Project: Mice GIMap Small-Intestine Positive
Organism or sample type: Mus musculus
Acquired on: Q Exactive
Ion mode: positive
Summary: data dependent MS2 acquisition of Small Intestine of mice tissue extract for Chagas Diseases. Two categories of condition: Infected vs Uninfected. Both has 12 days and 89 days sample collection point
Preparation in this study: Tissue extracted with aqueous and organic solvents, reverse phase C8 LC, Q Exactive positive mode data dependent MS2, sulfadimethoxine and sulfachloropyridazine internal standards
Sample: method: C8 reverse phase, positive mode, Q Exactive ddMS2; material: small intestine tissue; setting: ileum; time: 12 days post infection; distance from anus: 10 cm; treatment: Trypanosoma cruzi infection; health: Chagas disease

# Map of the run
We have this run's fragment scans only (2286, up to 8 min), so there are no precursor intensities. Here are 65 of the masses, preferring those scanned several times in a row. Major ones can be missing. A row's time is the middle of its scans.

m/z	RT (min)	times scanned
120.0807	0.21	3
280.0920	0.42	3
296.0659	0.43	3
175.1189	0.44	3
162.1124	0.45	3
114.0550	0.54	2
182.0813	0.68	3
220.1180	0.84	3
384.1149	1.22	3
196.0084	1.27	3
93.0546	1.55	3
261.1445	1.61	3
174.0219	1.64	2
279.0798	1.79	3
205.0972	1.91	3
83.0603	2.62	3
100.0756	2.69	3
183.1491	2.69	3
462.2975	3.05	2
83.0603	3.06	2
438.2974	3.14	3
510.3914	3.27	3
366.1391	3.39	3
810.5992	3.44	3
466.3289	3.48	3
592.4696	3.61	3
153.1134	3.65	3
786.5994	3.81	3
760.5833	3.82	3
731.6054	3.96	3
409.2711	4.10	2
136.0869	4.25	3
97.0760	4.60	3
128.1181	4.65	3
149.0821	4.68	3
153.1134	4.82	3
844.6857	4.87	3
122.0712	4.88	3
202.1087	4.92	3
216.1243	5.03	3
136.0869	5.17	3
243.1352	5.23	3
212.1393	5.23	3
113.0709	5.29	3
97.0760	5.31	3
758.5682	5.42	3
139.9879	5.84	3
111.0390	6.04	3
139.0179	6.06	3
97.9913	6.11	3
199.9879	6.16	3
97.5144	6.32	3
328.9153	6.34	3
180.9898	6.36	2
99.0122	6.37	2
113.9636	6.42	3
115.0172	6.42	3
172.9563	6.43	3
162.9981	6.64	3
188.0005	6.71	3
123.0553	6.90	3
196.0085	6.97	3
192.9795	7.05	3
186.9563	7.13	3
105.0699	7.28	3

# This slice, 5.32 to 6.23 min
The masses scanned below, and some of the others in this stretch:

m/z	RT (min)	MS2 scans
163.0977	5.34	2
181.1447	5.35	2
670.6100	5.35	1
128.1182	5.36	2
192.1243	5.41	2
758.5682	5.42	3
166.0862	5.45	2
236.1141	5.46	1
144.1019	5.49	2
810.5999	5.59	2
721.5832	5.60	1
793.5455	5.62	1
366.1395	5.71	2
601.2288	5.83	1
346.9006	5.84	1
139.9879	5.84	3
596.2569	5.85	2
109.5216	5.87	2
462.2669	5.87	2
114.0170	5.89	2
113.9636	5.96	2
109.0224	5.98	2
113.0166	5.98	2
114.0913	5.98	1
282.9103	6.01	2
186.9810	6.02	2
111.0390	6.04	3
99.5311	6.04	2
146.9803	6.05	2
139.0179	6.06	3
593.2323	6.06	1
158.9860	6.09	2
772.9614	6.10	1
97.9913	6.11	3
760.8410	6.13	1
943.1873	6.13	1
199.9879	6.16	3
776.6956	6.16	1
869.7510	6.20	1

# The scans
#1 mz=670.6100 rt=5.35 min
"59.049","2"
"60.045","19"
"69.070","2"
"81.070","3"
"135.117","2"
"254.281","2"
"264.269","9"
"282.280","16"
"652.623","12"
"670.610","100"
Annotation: Tentatively the lipid Cer 42:2;O2 (C42H81NO3, [M+Na]+). Confidence 0.62.
Peaks:
  670.610 = precursor
  282.280 = C18H36NO+
  264.269 = C18H34N+
  135.117 = C10H15+
  81.070 = C6H9+
  69.070 = C5H9+
  60.045 = C2H6NO+
  59.049 = C3H7O+

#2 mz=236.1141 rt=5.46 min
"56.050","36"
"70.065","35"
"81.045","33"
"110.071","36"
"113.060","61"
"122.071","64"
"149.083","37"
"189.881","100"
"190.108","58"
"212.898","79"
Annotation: Tentative composition C10H14N5O2+. Confidence 0.56.
Peaks:
  190.108 = C9H12N5+ loss of CH2O2
  149.083 = C7H9N4+ loss of C3H5NO2
  122.071 = C6H8N3+
  113.060 = C6H9O2+
  110.071 = C5H8N3+
  81.045 = C4H5N2+
  70.065 = C4H8N+
  56.050 = C3H6N+

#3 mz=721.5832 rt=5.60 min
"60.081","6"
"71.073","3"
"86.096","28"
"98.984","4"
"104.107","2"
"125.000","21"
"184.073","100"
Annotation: Low-mass fragments fit 86.096 C5H12N+, 60.081 C3H10N+. Tentative formulas, best first: C39H82N2O7P+, score 0.26. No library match.

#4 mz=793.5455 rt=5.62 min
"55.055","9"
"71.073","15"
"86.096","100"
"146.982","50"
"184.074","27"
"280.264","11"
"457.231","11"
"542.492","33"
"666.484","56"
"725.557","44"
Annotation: Low-mass fragments fit 86.096 C5H12N+, 55.055 C4H7+. No confident formula. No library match.

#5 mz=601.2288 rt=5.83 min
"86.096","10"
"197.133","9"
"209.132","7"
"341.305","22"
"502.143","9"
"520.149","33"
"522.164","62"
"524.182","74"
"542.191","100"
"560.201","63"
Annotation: Low-mass fragments fit 86.096 C5H12N+. Tentative formulas, best first: C32H33N4O8+, score 0.30. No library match.

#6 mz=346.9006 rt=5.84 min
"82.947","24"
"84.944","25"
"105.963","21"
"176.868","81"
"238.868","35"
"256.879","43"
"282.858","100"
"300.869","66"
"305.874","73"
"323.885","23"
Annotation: Reads as inorganic or metal-containing ion. Confidence 0.80.

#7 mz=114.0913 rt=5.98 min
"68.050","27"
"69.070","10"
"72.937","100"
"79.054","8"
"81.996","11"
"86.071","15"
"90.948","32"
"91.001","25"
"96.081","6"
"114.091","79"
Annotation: Tentative composition C6H12NO+.

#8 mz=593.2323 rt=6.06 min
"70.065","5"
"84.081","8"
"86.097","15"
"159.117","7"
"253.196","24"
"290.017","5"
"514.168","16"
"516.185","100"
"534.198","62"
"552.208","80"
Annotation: Low-mass fragments fit 159.117 C12H15+, 86.097 C5H12N+, 84.081 C5H10N+, 70.065 C4H8N+. No confident formula. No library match.

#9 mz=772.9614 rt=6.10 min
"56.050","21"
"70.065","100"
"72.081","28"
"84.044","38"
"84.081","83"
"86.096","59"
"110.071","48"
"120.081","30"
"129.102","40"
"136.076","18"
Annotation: Low-mass fragments fit 136.076 C8H10NO+, 129.102 C6H13N2O+, 120.081 C8H10N+, 110.071 C5H8N3+, 86.096 C5H12N+, 84.081 C5H10N+, 84.044 C4H6NO+, 72.081 C4H10N+, 70.065 C4H8N+, 56.050 C3H6N+. Commonly read as 136.076 (tyrosine immonium), 120.081 (phenylalanine immonium), 110.071 (histidine immonium), though other structures fit. No confident formula. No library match.

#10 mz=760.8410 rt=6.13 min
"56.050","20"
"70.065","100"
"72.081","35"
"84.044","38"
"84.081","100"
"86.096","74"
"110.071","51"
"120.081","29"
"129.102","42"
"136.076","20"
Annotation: Low-mass fragments fit 136.076 C8H10NO+, 129.102 C6H13N2O+, 120.081 C8H10N+, 110.071 C5H8N3+, 86.096 C5H12N+, 84.081 C5H10N+, 84.044 C4H6NO+, 72.081 C4H10N+, 70.065 C4H8N+, 56.050 C3H6N+. Commonly read as 136.076 (tyrosine immonium), 120.081 (phenylalanine immonium), 110.071 (histidine immonium), though other structures fit. No confident formula. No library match.

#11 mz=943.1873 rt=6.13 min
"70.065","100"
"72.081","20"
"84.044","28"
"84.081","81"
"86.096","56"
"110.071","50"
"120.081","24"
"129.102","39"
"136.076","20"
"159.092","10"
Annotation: Low-mass fragments fit 159.092 C10H11N2+, 136.076 C8H10NO+, 129.102 C6H13N2O+, 120.081 C8H10N+, 110.071 C5H8N3+, 86.096 C5H12N+, 84.081 C5H10N+, 84.044 C4H6NO+, 72.081 C4H10N+, 70.065 C4H8N+. Commonly read as 136.076 (tyrosine immonium), 120.081 (phenylalanine immonium), 110.071 (histidine immonium), though other structures fit. No confident formula. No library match.

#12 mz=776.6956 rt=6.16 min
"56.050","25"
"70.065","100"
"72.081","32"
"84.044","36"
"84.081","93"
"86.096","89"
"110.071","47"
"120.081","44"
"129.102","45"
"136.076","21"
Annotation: Low-mass fragments fit 136.076 C8H10NO+, 129.102 C6H13N2O+, 120.081 C8H10N+, 110.071 C5H8N3+, 86.096 C5H12N+, 84.081 C5H10N+, 84.044 C4H6NO+, 72.081 C4H10N+, 70.065 C4H8N+, 56.050 C3H6N+. Commonly read as 136.076 (tyrosine immonium), 120.081 (phenylalanine immonium), 110.071 (histidine immonium), though other structures fit. No confident formula. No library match.

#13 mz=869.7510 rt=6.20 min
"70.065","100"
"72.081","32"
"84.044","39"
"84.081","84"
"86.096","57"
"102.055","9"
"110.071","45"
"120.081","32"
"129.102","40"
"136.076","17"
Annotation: Low-mass fragments fit 136.076 C8H10NO+, 129.102 C6H13N2O+, 120.081 C8H10N+, 110.071 C5H8N3+, 102.055 C4H8NO2+, 86.096 C5H12N+, 84.081 C5H10N+, 84.044 C4H6NO+, 72.081 C4H10N+, 70.065 C4H8N+. Commonly read as 136.076 (tyrosine immonium), 120.081 (phenylalanine immonium), 110.071 (histidine immonium), though other structures fit. No confident formula. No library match.

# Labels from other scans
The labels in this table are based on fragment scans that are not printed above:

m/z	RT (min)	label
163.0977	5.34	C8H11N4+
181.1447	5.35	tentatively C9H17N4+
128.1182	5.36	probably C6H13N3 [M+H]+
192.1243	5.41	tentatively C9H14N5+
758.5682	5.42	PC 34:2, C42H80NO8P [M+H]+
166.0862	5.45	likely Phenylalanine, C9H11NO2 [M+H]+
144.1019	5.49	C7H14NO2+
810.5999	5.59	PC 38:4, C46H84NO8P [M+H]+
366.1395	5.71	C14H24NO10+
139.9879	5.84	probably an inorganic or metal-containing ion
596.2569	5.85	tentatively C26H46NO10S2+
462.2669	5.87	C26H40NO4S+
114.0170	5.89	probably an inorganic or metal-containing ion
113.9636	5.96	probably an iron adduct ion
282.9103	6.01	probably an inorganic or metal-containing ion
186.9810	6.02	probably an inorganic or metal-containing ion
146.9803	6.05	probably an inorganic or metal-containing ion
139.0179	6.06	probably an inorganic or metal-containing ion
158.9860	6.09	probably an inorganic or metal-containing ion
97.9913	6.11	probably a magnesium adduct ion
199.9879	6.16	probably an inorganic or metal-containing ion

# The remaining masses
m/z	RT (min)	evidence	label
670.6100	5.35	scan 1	tentatively Cer 42:2;O2, C42H81NO3 [M+Na]+
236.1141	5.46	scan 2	tentatively C10H14N5O2+
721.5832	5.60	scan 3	not assigned
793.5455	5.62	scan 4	not assigned
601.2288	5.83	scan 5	not assigned
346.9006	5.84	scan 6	probably an inorganic or metal-containing ion
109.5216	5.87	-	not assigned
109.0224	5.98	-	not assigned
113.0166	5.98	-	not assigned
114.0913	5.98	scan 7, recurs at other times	tentatively C6H12NO+ (perhaps background, or a peak's tail)
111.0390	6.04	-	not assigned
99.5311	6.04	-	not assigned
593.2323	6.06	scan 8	not assigned
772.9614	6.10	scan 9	not assigned
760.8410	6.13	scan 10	not assigned
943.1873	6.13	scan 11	not assigned
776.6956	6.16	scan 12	not assigned
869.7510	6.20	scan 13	not assigned